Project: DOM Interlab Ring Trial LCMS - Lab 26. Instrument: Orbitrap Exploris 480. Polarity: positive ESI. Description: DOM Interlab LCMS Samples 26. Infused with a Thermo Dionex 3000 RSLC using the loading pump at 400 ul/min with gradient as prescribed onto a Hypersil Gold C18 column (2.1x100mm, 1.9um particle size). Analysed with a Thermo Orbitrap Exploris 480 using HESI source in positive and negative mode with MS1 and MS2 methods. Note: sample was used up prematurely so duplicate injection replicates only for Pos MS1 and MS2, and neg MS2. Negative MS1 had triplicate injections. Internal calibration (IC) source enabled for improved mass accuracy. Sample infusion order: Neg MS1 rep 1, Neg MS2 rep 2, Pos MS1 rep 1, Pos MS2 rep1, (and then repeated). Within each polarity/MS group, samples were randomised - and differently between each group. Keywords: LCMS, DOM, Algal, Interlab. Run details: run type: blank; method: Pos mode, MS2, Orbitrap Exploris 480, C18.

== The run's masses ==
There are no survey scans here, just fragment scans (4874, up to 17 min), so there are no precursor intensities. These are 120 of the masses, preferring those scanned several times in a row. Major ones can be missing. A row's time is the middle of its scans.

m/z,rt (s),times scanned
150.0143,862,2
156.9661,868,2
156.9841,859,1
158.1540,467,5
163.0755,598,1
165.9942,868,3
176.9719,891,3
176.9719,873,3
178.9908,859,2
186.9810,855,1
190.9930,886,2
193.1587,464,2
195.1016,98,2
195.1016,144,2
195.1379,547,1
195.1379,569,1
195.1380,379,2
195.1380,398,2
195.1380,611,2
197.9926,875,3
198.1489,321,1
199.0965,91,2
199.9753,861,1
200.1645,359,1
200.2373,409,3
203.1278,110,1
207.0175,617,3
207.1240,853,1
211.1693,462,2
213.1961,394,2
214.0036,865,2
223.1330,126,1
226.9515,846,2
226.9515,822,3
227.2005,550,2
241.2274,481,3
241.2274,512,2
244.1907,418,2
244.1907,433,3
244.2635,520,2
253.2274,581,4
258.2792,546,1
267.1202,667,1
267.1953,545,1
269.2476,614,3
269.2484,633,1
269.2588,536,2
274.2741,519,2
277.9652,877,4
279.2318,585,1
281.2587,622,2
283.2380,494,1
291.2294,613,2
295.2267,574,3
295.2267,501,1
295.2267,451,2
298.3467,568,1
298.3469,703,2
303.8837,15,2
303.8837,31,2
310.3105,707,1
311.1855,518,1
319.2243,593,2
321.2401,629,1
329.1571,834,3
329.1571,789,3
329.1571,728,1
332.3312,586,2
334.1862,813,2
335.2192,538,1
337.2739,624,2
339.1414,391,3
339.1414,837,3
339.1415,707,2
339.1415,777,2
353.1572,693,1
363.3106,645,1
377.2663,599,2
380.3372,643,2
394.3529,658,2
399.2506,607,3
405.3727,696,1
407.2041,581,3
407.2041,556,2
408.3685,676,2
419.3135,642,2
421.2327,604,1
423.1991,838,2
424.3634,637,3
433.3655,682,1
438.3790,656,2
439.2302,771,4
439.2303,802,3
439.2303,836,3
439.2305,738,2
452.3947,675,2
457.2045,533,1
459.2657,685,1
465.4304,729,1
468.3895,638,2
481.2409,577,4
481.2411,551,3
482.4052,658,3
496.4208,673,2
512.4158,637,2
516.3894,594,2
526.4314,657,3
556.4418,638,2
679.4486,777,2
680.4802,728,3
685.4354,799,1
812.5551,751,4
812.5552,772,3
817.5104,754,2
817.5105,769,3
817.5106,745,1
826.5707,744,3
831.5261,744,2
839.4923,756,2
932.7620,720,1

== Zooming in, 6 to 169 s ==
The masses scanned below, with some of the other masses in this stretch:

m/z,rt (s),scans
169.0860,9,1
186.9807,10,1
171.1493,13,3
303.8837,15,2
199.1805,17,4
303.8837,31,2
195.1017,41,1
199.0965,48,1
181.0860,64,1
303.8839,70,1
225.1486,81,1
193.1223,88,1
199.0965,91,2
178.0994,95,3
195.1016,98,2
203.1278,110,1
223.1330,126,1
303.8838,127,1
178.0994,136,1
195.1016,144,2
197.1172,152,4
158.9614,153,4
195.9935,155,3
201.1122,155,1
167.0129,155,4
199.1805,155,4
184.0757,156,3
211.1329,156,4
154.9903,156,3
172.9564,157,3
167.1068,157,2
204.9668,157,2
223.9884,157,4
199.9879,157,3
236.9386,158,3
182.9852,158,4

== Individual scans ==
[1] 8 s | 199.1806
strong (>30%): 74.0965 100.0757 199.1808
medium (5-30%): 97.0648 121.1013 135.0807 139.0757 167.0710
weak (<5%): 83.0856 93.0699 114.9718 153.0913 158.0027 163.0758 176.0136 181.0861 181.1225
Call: Ion C11H23N2O+, likely [M+H]+ of C11H22N2O; structure open. Confidence 0.93.
Assigned peaks:
  74.0965 C4H12N+ (C7H11NO lost)
  83.0856 C6H11+ (C5H12N2O lost)
  93.0699 C7H9+
  97.0648 C6H9O+ (C5H14N2 lost)
  100.0757 C5H10NO+ (C6H13N lost)
  121.1013 C9H13+
  199.1808 precursor
Possible structures for C11H22N2O [M+H]+ (probability):
  3-cyclohexyl-1,1-diethylurea, CCN(CC)C(=O)NC1CCCCC1, p=0.24
  3-(cyclopentylmethyl)-1,1-diethylurea, CCN(CC)C(=O)NCC1CCCC1, p=0.06
  none of these, p=0.70

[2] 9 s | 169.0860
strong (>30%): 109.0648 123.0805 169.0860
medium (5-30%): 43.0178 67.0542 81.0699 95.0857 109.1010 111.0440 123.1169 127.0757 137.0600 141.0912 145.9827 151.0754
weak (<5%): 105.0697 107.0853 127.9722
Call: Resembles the [M+H-H2O]+ spectrum of Vanylglycol (COc1cc(C(O)CO)ccc1O, m/z 167.0703); the precursor differs by +H2. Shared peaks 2, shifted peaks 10. That gives C9H13O3+. The scaffold is a hypothesis.
Assigned peaks:
  81.0699 C6H9+ (C3H4O3 lost)
  95.0857 C7H11+ (C2H2O3 lost)
  107.0853 C8H11+ (CH2O3 lost)
  109.0648 C7H9O+ (C2H4O2 lost)
  111.0440 C6H7O2+ (C3H6O lost)
  123.0805 C8H11O+ (CH2O2 lost)
  127.0757 C7H11O2+ (C2H2O lost)
  137.0600 C8H9O2+ (CH4O lost)
  141.0912 C8H13O2+ (CO lost)
  151.0754 C9H11O2+ (H2O lost)
  169.0860 precursor

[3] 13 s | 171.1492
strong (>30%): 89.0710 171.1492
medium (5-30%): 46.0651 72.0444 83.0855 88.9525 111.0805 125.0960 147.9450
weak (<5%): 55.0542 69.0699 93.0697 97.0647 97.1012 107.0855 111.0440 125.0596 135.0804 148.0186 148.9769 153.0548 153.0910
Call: Ion C9H19N2O+, likely [M+H]+ of C9H18N2O; structure open. Confidence 0.98.
Assigned peaks:
  46.0651 C2H8N+ (C7H11NO lost)
  55.0542 C4H7+ (C5H12N2O lost)
  69.0699 C5H9+ (C4H10N2O lost)
  72.0444 C3H6NO+ (C6H13N lost)
  83.0855 C6H11+ (C3H8N2O lost)
  89.0710 C3H9N2O+ (C6H10 lost)
  93.0697 C7H9+
  97.0647 C6H9O+ (C3H10N2 lost)
  97.1012 C7H13+ (C2H6N2O lost)
  107.0855 C8H11+
  111.0805 C7H11O+ (C2H8N2 lost)
  125.0960 C8H13O+ (CH6N2 lost)
  171.1492 precursor
Possible structures for C9H18N2O [M+H]+ (probability):
  3-Cyclohexyl-1,1-dimethylurea, CN(C)C(=O)NC1CCCCC1, p=0.44
  none of these, p=0.56

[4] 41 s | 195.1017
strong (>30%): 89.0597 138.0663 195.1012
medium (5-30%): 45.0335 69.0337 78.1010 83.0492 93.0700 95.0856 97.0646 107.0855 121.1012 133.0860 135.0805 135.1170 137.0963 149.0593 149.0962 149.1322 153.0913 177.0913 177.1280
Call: Ion C11H15O3+, likely [M+H]+ of C11H14O3; structure open. Confidence 0.93.
Assigned peaks:
  45.0335 C2H5O+ (C9H10O2 lost)
  69.0337 C4H5O+ (C7H10O2 lost)
  83.0492 C5H7O+ (C6H8O2 lost)
  93.0700 C7H9+ (C4H6O3 lost)
  95.0856 C7H11+ (C4H4O3 lost)
  97.0646 C6H9O+ (C5H6O2 lost)
  107.0855 C8H11+ (C3H4O3 lost)
  121.1012 C9H13+ (C2H2O3 lost)
  135.0805 C9H11O+ (C2H4O2 lost)
  137.0963 C9H13O+ (C2H2O2 lost)
  149.0593 C9H9O2+ (C2H6O lost)
  149.0962 C10H13O+ (CH2O2 lost)
  153.0913 C9H13O2+ (C2H2O lost)
  177.0913 C11H13O2+ (H2O lost)
  195.1012 precursor

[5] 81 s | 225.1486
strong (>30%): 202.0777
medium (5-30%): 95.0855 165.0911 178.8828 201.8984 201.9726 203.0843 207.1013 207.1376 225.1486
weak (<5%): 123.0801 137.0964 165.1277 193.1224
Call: Ion C13H21O3+, likely [M+H]+ of C13H20O3; structure open. Some main peaks are unassigned, so the spectrum may be mixed.

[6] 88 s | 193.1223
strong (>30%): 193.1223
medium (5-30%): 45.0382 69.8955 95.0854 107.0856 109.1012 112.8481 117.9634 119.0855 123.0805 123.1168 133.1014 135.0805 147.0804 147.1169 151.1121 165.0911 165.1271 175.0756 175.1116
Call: The ion is C12H17O2+. Confidence 0.99.
Assigned peaks:
  95.0854 C7H11+ (C5H6O2 lost)
  107.0856 C8H11+ (C4H6O2 lost)
  109.1012 C8H13+ (C4H4O2 lost)
  119.0855 C9H11+ (C3H6O2 lost)
  123.0805 C8H11O+ (C4H6O lost)
  123.1168 C9H15+ (C3H2O2 lost)
  133.1014 C10H13+ (C2H4O2 lost)
  135.0805 C9H11O+ (C3H6O lost)
  147.0804 C10H11O+ (C2H6O lost)
  147.1169 C11H15+ (CH2O2 lost)
  151.1121 C10H15O+ (C2H2O lost)
  165.0911 C10H13O2+ (C2H4 lost)
  165.1271 C11H17O+ (CO lost)
  175.1116 C12H15O+ (H2O lost)
  193.1223 precursor

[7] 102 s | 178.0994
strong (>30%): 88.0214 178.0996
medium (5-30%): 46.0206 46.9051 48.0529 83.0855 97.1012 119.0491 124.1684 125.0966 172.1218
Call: Best ion formula, uncertain: C8H17ClNO+. This spectrum alone may not be enough to confirm it.

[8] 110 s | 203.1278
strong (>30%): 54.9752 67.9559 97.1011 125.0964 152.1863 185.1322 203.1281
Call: Best ion formula, uncertain: C10H19O4+. This spectrum alone may not be enough to confirm it.

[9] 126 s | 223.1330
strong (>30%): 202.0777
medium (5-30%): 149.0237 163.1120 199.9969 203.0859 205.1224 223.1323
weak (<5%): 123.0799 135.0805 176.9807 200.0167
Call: The ion is C13H19O3+. Another ion of the same compound would help confirm this. Some main peaks are unassigned, so the spectrum may be mixed.

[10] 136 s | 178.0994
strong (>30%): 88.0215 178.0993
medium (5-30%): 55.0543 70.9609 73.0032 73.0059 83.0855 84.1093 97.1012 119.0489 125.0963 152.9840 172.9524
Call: Best ion formula, uncertain: C8H17ClNO+. This spectrum alone may not be enough to confirm it.

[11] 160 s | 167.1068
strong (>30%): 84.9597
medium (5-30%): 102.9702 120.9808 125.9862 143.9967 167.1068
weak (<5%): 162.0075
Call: Best ion formula, uncertain: C10H15O2+. Some main peaks are unassigned, so the spectrum may be mixed.

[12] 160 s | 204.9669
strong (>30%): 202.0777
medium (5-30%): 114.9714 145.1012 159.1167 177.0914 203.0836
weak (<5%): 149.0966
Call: Formula: undetermined. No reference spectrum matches.

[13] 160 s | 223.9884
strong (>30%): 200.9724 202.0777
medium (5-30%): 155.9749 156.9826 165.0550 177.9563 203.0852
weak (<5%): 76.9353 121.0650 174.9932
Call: Reads as metal adduct ion. Confidence 0.80.

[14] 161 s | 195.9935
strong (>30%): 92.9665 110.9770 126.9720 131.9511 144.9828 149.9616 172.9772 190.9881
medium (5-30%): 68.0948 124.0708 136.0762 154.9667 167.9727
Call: Reads as inorganic or metal-containing ion. Confidence 0.80.

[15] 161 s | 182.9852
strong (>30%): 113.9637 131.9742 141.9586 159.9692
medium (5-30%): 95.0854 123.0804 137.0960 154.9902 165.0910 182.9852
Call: Reads as inorganic or metal-containing ion. Confidence 0.80.

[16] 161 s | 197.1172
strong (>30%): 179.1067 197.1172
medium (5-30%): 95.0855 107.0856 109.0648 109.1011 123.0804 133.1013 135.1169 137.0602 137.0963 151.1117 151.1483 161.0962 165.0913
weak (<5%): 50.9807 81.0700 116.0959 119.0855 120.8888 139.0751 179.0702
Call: [M+H]+ of C11H16O3; probably Loliolide, CC1(C)CC(O)CC2(C)OC(=O)C=C12 or a near isomer. Confidence 0.81. Class: Benzofurans.
Assigned peaks:
  81.0700 C6H9+ (C5H8O3 lost)
  95.0855 C7H11+ (C4H6O3 lost)
  107.0856 C8H11+ (C3H6O3 lost)
  109.0648 C7H9O+ (C4H8O2 lost)
  109.1011 C8H13+ (C3H4O3 lost)
  119.0855 C9H11+ (C2H6O3 lost)
  123.0804 C8H11O+ (C3H6O2 lost)
  133.1013 C10H13+ (CH2O2 + H2O lost)
  135.1169 C10H15+ (CH2O3 lost)
  137.0602 C8H9O2+ (C3H8O lost)
  137.0963 C9H13O+ (C2H4O2 lost)
  139.0751 C8H11O2+ (C3H6O lost)
  151.1117 C10H15O+ (CH2O2 lost)
  161.0962 C11H13O+ (2 H2O lost)
  165.0913 C10H13O2+ (CH4O lost)
  179.1067 C11H15O2+ (H2O lost)
  197.1172 precursor
Possible structures for C11H16O3 [M+H]+ (probability):
  Loliolide, CC1(C)CC(O)CC2(C)OC(=O)C=C12, p=0.42
  none of these, p=0.58

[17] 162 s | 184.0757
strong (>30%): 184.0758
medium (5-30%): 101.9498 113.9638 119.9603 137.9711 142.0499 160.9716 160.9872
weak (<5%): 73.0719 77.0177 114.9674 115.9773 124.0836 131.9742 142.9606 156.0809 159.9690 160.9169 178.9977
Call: Reads as inorganic or metal-containing ion. Confidence 0.80.

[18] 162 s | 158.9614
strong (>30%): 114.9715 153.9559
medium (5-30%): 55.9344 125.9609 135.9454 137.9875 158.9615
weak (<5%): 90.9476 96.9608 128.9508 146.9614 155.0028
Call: Reads as salt cluster ion. Confidence 0.80.

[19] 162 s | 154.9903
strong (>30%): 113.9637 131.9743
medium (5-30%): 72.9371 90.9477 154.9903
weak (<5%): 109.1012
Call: Reads as inorganic or metal-containing ion. Confidence 0.80.

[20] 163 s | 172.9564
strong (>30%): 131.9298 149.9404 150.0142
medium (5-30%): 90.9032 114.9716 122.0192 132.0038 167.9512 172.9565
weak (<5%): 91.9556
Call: Reads as inorganic or metal-containing ion. Confidence 0.80.

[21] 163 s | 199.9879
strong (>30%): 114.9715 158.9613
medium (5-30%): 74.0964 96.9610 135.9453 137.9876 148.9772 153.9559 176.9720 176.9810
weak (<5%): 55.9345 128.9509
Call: Reads as inorganic or metal-containing ion. Confidence 0.80.

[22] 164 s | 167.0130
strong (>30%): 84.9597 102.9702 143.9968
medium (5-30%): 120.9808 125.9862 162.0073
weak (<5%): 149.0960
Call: Reads as inorganic or metal-containing ion. Confidence 0.80.

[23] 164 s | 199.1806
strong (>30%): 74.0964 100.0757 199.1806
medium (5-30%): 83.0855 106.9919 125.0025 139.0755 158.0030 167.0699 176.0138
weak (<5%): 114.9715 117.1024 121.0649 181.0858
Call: [M+H]+ of C11H22N2O; a weak lead is 3-cyclohexyl-1,1-diethylurea, CCN(CC)C(=O)NC1CCCCC1 or something close to it. Confidence 0.50.
Assigned peaks:
  74.0964 C4H12N+ (C7H11NO lost)
  83.0855 C6H11+ (C5H12N2O lost)
  100.0757 C5H10NO+ (C6H13N lost)
  117.1024 C5H13N2O+ (C6H10 lost)
  199.1806 precursor
Possible structures for C11H22N2O [M+H]+ (probability):
  3-cyclohexyl-1,1-diethylurea, CCN(CC)C(=O)NC1CCCCC1, p=0.47
  none of these, p=0.53

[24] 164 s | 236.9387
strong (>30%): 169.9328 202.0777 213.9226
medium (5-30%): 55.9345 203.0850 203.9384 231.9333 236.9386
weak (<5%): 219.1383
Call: Reads as inorganic or metal-containing ion. Confidence 0.80.

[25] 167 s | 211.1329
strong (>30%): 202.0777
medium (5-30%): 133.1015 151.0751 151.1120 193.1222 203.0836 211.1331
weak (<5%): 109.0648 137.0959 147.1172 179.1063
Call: Ion C12H19O3+, likely [M+H]+ of C12H18O3; structure open. Some main peaks are unassigned, so the spectrum may be mixed.

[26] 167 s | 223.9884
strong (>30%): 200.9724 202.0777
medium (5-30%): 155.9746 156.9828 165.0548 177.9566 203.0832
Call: Reads as metal adduct ion. Confidence 0.80.

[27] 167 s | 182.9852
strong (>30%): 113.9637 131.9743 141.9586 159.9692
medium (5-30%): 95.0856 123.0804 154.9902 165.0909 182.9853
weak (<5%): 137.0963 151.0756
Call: Reads as iron adduct ion (FeC5H7N2O2+). This scan alone may not settle the call. Confidence 0.92.

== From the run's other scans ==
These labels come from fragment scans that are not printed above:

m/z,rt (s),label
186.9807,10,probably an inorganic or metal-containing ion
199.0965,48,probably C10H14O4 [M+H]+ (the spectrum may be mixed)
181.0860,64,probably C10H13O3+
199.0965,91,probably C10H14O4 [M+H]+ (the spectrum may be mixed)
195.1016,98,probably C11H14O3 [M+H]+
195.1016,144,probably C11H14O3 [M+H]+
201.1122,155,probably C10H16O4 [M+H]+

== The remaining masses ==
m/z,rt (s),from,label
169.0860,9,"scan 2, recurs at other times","C9H13O3+ (perhaps background, or a peak's tail)"
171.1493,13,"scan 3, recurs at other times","probably C9H18N2O [M+H]+ (perhaps background, or a peak's tail)"
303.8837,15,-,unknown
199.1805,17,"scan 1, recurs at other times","probably C11H22N2O [M+H]+ (perhaps background, or a peak's tail)"
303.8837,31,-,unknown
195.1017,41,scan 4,probably C11H14O3 [M+H]+
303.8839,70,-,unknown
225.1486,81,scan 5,probably C13H20O3 [M+H]+ (the spectrum may be mixed)
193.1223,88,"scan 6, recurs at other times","C12H17O2+ (perhaps background, or a peak's tail)"
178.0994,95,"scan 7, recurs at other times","tentatively C8H17ClNO+ (perhaps background, or a peak's tail)"
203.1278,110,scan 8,tentatively C10H19O4+
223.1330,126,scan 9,probably C13H19O3+ (the spectrum may be mixed)
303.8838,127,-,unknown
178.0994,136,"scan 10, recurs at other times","tentatively C8H17ClNO+ (perhaps background, or a peak's tail)"
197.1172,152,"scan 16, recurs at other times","likely Loliolide or an isomer, C11H16O3 [M+H]+ (perhaps background, or a peak's tail)"
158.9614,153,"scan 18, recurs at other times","probably a salt cluster ion (perhaps background, or a peak's tail)"
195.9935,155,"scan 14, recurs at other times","probably an inorganic or metal-containing ion (perhaps background, or a peak's tail)"
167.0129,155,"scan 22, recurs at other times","probably an inorganic or metal-containing ion (perhaps background, or a peak's tail)"
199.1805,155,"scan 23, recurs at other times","tentatively 3-cyclohexyl-1,1-diethylurea or an isomer, C11H22N2O [M+H]+ (perhaps background, or a peak's tail)"
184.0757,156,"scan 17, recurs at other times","probably an inorganic or metal-containing ion (perhaps background, or a peak's tail)"
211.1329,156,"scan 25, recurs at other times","probably C12H18O3 [M+H]+ (the spectrum may be mixed) (perhaps background, or a peak's tail)"
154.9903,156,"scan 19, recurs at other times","probably an inorganic or metal-containing ion (perhaps background, or a peak's tail)"
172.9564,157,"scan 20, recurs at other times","probably an inorganic or metal-containing ion (perhaps background, or a peak's tail)"
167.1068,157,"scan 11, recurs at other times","tentatively C10H15O2+ (the spectrum may be mixed) (perhaps background, or a peak's tail)"
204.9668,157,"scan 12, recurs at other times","unknown (perhaps background, or a peak's tail)"
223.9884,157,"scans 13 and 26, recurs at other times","probably a metal adduct ion (perhaps background, or a peak's tail)"
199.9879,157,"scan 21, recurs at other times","probably an inorganic or metal-containing ion (perhaps background, or a peak's tail)"
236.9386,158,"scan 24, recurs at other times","probably an inorganic or metal-containing ion (perhaps background, or a peak's tail)"
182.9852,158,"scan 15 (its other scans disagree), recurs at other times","probably an inorganic or metal-containing ion (perhaps background, or a peak's tail)"